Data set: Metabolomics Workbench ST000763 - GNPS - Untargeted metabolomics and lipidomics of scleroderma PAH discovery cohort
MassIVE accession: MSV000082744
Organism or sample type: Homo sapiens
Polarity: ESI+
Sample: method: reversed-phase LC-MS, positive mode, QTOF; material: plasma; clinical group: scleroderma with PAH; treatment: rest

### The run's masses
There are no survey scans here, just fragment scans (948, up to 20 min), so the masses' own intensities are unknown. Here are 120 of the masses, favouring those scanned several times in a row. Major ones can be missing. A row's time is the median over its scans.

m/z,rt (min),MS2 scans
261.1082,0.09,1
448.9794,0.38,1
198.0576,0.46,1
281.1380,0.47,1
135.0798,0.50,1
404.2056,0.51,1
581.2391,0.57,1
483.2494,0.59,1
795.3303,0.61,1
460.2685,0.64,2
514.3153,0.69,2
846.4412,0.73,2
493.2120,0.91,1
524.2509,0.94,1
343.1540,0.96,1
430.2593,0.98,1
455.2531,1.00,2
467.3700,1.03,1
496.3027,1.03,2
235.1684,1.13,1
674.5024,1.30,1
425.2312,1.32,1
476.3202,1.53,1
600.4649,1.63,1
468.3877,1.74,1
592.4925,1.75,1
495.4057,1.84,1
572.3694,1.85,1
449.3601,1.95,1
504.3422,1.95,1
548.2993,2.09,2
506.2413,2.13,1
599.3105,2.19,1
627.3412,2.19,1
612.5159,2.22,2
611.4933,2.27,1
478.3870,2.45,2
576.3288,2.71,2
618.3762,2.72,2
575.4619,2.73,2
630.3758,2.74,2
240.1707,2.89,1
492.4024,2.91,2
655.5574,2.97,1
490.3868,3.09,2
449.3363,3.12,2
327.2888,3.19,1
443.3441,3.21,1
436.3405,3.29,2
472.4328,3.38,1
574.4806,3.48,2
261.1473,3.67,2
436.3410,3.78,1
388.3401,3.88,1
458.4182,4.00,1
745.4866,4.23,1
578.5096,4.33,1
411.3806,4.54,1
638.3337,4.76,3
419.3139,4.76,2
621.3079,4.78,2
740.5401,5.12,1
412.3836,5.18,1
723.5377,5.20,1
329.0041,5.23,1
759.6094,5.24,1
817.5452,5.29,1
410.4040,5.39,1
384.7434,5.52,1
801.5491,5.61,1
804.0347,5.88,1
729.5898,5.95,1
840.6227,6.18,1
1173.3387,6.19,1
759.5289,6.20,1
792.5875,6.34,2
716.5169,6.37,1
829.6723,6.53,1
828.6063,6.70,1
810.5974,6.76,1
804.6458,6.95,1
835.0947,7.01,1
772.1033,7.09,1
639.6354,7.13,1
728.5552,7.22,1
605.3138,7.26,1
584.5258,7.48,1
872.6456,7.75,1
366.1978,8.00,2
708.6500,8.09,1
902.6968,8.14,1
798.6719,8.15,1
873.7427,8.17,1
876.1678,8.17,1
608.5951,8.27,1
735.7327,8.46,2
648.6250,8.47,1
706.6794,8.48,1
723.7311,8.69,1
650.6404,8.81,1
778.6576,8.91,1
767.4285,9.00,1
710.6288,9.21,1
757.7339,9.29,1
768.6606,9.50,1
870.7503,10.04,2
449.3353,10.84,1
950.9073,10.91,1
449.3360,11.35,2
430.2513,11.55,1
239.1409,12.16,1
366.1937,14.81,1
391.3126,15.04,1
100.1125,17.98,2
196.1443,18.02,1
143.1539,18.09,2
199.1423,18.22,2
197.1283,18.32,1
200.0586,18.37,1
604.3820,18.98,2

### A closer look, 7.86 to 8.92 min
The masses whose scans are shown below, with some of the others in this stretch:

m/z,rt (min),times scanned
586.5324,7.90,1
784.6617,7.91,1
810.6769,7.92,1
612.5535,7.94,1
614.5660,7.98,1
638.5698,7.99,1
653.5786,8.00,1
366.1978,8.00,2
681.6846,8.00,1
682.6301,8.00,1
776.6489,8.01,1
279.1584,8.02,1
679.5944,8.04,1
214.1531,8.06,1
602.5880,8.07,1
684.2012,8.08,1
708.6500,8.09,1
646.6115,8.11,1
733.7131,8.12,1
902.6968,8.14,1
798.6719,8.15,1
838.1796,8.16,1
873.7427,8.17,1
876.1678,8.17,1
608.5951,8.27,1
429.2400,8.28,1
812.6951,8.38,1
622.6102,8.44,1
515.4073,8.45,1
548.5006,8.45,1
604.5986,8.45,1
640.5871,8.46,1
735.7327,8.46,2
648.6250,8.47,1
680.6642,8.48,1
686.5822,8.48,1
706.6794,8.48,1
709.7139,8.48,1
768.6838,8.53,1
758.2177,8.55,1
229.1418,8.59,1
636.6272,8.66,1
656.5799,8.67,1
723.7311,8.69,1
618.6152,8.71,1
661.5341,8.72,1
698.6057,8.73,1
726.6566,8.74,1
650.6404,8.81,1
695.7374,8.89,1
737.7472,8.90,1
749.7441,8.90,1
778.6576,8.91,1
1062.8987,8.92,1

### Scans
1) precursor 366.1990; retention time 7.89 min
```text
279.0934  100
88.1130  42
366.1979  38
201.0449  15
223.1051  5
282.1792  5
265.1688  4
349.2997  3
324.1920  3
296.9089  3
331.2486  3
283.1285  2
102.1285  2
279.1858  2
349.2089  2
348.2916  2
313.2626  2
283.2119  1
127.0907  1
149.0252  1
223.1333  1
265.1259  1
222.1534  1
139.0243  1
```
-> Ranked ion formulas (unconfirmed): C22H28N3S+, score 0.67. Top candidate: [M+H]+ of C22H27N3S. If C22H28N3S+: fragments: 279.0934 C17H15N2S+, 88.1130 C5H14N+.

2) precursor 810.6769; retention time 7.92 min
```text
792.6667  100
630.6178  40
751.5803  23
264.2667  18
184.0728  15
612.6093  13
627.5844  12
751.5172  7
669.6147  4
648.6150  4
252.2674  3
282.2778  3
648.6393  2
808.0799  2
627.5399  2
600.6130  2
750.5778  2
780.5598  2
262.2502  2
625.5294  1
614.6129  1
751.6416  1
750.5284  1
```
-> A weak lead: HexCer 42:2;O2, C48H91NO8, [M+H]+.
Peaks: 792.6667 C48H90NO7+ loss of H2O | 630.6178 C42H80NO2+ | 612.6093 C42H78NO+ | 264.2667 C18H34N+

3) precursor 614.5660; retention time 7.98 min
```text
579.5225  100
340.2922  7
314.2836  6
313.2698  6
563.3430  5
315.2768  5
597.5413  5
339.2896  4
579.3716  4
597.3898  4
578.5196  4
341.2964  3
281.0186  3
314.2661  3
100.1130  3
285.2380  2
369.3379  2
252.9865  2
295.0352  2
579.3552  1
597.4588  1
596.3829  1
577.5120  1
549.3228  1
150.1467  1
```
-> Ranked ion formulas (unconfirmed): C37H76NO5+, score 0.40.

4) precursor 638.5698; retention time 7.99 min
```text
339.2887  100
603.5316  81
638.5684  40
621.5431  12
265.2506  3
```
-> Likely formula C39H72O5 ([M+NH4]+, ion C39H76NO5+). Likely class: Glycerolipids.
Peaks: 638.5684 C39H76NO5+ (precursor) | 621.5431 C39H73O5+ loss of NH3 | 603.5316 C39H71O4+ loss of H2O + NH3 | 339.2887 C21H39O3+

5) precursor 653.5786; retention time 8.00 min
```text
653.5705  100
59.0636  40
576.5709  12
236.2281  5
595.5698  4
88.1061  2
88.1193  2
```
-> Ion formula probably C39H77N2O5+. This scan alone may not settle the call.

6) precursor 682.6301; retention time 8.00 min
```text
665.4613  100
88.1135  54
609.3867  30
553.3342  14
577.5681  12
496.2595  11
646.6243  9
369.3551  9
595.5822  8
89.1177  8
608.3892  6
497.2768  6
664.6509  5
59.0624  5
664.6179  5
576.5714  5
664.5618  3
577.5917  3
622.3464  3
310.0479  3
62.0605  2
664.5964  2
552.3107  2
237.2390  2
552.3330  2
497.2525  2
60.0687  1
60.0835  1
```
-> Composition C42H84NO5+; not identified further. This scan alone may not settle the call.

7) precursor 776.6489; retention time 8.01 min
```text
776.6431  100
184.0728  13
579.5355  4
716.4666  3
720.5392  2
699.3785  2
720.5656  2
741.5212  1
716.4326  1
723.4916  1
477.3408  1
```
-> [M+H]+ of PC O-36:0, C44H90NO7P (rule-based lipid annotation). Only the total of carbons and double bonds is known.
Peaks: 579.5355 C37H71O4+ | 184.0728 C5H15NO4P+

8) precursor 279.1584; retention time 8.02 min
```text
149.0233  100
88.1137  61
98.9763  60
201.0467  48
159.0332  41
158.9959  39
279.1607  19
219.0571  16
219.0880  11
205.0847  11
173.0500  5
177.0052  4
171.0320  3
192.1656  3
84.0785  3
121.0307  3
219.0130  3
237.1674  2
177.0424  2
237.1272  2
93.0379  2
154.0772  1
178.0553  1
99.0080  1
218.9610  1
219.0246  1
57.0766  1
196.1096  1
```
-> Reads as calcium adduct ion (CaC10H27N2O4+).

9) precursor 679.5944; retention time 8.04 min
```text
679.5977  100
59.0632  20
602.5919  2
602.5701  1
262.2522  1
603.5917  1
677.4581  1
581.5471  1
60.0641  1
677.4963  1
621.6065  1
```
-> Ion formula probably C41H79N2O5+. This ion alone may not settle the call.

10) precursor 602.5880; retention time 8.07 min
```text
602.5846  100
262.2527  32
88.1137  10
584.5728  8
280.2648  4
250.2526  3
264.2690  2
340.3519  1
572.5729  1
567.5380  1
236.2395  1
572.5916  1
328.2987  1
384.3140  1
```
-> A weak lead: Cer 40:2;O2, C40H77NO3, [M+H-H2O]+.
Peaks: 602.5846 C40H76NO2+ (precursor) | 584.5728 C40H74NO+ loss of H2O | 572.5729 C39H74NO+ loss of CH2O | 280.2648 C18H34NO+ | 264.2690 C18H34N+ | 262.2527 C18H32N+ | 250.2526 C17H32N+

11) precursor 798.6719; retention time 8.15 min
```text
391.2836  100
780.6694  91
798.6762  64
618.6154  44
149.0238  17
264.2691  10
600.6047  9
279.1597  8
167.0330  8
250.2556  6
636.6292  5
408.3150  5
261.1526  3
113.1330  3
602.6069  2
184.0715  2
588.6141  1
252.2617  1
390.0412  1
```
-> Likely formula C47H91NO8 ([M+H]+, ion C47H92NO8+).
Peaks: 798.6762 C47H92NO8+ (precursor) | 780.6694 C47H90NO7+ loss of H2O | 636.6292 C41H82NO3+ | 618.6154 C41H80NO2+ | 600.6047 C41H78NO+ | 391.2836 C24H39O4+ | 279.1597 C16H23O4+ | 264.2691 C18H34N+ | 167.0330 C8H7O4+ | 149.0238 C8H5O3+

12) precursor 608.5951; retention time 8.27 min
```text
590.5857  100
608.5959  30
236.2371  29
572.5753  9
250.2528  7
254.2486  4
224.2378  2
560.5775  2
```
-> A weak lead: Cer 39:1;O2, C39H77NO3, [M+H]+.
Peaks: 608.5959 C39H78NO3+ (precursor) | 590.5857 C39H76NO2+ loss of H2O | 572.5753 C39H74NO+ loss of 2 H2O | 254.2486 C16H32NO+ | 250.2528 C17H32N+ | 236.2371 C16H30N+

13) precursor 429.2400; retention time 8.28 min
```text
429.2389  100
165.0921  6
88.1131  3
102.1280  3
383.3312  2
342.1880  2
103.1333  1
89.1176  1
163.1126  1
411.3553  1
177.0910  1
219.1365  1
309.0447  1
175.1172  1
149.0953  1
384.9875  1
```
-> Small ions: 165.0921 C10H13O2+, 163.1126 C11H15O+, 102.1280 C6H16N+, 88.1131 C5H14N+.

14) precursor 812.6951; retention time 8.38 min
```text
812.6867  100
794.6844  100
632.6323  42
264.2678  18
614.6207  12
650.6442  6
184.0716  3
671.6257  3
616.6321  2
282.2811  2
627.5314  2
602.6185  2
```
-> [M+H]+ of C48H93NO8. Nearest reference: HexCer 18:1;O2/24:0; the fit is partial. Double-bond positions are not determined. (hexosylceramide).
Peaks: 794.6844 C48H92NO7+ loss of H2O | 632.6323 C42H82NO2+ | 282.2811 C18H36NO+ | 264.2678 C18H34N+

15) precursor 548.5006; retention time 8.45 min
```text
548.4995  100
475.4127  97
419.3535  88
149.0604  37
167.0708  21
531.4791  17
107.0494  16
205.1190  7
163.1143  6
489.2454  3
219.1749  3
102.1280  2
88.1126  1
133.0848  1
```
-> [M+NH4]+ of C35H62O3; probably Irganox 1076, CCCCCCCCCCCCCCCCCCOC(=O)CCc1cc(C(C)(C)C)c(O)c(C(C)(C)C)c1 or a near isomer. Likely class: Fatty Acyls.
Peaks: 548.4995 C35H66NO3+ (precursor) | 531.4791 C35H63O3+ loss of NH3 | 475.4127 C31H55O3+ loss of C4H11N | 419.3535 C27H47O3+ | 167.0708 C9H11O3+ | 149.0604 C9H9O2+ | 107.0494 C7H7O+
Ranked candidates for C35H62O3 [M+NH4]+: Irganox 1076, CCCCCCCCCCCCCCCCCCOC(=O)CCc1cc(C(C)(C)C)c(O)c(C(C)(C)C)c1 39% | octadecyl 3-(2,3-ditert-butyl-4-hydroxyphenyl)propanoate, CCCCCCCCCCCCCCCCCCOC(=O)CCc1ccc(O)c(C(C)(C)C)c1C(C)(C)C 3% | something else 58%

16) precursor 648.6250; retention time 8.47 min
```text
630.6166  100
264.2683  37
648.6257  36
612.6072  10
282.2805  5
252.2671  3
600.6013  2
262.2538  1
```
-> Fragments are those of a ceramide. Mass fits Cer 18:1;O2/24:1, C42H81NO3, as [M+H]+. Double-bond positions are not determined.
Peaks: 648.6257 C42H82NO3+ (precursor) | 630.6166 C42H80NO2+ loss of H2O | 612.6072 C42H78NO+ loss of 2 H2O | 282.2805 C18H36NO+ | 264.2683 C18H34N+

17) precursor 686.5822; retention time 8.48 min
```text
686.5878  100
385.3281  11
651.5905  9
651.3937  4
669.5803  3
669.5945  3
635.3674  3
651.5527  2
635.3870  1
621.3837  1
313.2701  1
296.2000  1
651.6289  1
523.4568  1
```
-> Elutes with scan 16, and the two masses fit one molecule, C42H81NO3, as [M+H]+ there and [M+K]+ here. So this ion is probably C42H81KNO3+.

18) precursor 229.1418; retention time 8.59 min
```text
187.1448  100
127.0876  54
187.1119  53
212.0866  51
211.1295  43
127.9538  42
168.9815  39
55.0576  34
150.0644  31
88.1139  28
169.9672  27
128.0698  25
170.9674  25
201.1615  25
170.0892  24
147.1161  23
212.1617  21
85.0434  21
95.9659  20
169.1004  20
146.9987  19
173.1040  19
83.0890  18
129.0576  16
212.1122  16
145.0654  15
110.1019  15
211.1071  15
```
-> Ion formula probably C12H21O4+. This spectrum alone may not be enough to confirm it.

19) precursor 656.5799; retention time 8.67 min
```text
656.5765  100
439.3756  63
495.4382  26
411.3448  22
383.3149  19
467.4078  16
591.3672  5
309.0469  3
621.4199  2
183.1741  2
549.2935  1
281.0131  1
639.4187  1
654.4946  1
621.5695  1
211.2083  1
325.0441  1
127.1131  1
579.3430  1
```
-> Level 3: TG 36:0 | C39H74O6 | [M+NH4]+.
Peaks: 656.5765 C39H78NO6+ (precursor) | 495.4382 C31H59O4+ | 467.4078 C29H55O4+ | 439.3756 C27H51O4+ | 411.3448 C25H47O4+ | 383.3149 C23H43O4+

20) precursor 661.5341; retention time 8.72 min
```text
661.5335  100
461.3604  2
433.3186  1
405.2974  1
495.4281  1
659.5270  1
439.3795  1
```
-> Elutes with scan 19, and together they fit one molecule, C39H74O6, as [M+NH4]+ there and [M+Na]+ here. That would make the ion C39H74NaO6+.
Peaks: 661.5335 C39H74NaO6+ (precursor) | 461.3604 C27H50NaO4+ | 439.3795 C27H51O4+ | 405.2974 C23H42NaO4+

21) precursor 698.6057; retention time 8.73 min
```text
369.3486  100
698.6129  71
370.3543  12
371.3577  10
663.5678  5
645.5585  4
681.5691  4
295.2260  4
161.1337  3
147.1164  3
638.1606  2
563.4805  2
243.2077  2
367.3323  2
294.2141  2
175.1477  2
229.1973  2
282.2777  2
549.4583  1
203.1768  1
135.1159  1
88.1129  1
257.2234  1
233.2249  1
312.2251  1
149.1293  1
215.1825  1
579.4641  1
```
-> Composition C45H80NO4+; not identified further. This scan alone may not settle the call.

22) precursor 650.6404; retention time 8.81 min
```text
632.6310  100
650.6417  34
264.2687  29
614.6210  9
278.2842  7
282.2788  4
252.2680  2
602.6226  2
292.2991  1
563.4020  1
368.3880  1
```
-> A weak lead: Cer 42:1;O2, C42H83NO3, [M+H]+.
Peaks: 650.6417 C42H84NO3+ (precursor) | 632.6310 C42H82NO2+ loss of H2O | 614.6210 C42H80NO+ loss of 2 H2O | 282.2788 C18H36NO+ | 278.2842 C19H36N+ | 264.2687 C18H34N+

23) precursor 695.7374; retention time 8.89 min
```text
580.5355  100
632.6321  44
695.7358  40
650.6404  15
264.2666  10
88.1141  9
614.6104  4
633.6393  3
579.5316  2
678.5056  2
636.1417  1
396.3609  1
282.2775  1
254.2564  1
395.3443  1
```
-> Likely inorganic or metal-containing ion.

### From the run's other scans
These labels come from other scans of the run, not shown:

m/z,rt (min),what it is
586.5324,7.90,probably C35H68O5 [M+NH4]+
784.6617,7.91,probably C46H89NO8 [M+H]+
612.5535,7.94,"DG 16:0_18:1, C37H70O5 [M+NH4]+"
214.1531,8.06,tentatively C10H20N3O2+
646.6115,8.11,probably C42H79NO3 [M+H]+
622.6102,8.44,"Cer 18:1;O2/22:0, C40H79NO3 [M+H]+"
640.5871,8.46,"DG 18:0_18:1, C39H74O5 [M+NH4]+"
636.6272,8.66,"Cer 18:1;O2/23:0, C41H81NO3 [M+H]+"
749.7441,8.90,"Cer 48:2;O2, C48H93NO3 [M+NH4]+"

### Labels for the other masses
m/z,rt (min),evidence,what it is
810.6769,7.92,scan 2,"tentatively HexCer 42:2;O2, C48H91NO8 [M+H]+"
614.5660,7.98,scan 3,unknown
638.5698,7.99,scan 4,probably C39H72O5 [M+NH4]+
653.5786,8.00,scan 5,tentatively C39H77N2O5+
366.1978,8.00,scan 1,unknown
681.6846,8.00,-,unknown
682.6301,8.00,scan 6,probably C42H84NO5+
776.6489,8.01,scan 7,"PC O-36:0, C44H90NO7P [M+H]+"
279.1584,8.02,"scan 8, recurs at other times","probably a calcium adduct ion (perhaps background, or a peak's tail)"
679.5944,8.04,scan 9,tentatively C41H79N2O5+
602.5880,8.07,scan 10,"tentatively Cer 40:2;O2, C40H77NO3 [M+H-H2O]+"
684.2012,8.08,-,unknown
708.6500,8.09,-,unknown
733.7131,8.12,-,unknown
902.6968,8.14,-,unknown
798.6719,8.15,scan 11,probably C47H91NO8 [M+H]+
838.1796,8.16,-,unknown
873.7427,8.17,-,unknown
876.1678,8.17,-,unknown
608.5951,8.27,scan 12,"tentatively Cer 39:1;O2, C39H77NO3 [M+H]+"
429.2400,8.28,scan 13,unknown
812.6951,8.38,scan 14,"tentatively HexCer 18:1;O2/24:0 or an isomer, C48H93NO8 [M+H]+"
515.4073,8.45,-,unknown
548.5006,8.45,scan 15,"likely Irganox 1076 or an isomer, C35H62O3 [M+NH4]+, usually a lab contaminant"
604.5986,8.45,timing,probably [M+H-H2O]+ of the molecule that gives 622.6102 (Cer 18:1;O2/22:0)
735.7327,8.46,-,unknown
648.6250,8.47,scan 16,"Cer 18:1;O2/24:1, C42H81NO3 [M+H]+"
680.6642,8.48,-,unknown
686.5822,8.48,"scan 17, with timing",probably [M+K]+ of the molecule that gives 648.6250 (Cer 18:1;O2/24:1)
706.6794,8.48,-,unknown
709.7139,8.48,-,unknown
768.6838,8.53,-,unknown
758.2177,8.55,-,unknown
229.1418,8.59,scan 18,tentatively C12H21O4+
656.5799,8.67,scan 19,"TG 36:0, C39H74O6 [M+NH4]+"
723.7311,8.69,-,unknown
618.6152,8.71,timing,probably [M+H-H2O]+ of the molecule that gives 636.6272 (Cer 18:1;O2/23:0)
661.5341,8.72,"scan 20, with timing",probably [M+Na]+ of the molecule that gives 656.5799 (TG 36:0)
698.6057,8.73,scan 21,probably C45H80NO4+
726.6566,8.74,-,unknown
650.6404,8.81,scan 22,"tentatively Cer 42:1;O2, C42H83NO3 [M+H]+"
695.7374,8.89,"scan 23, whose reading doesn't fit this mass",unknown
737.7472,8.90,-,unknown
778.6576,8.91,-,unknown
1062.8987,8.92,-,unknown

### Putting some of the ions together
- At 8.44 min, 2 masses probably come from one molecule, Cer 18:1;O2/22:0 (C40H79NO3): 622.6102 [M+H]+ and 604.5986 [M+H-H2O]+.
- At 8.47 min, 2 masses probably come from one molecule, Cer 18:1;O2/24:1 (C42H81NO3): 648.6250 [M+H]+ and 686.5822 [M+K]+.
- At 8.66 min, 2 masses probably come from one molecule, Cer 18:1;O2/23:0 (C41H81NO3): 636.6272 [M+H]+ and 618.6152 [M+H-H2O]+.
- At 8.67 min, 2 masses probably come from one molecule, TG 36:0 (C39H74O6): 656.5799 [M+NH4]+ and 661.5341 [M+Na]+.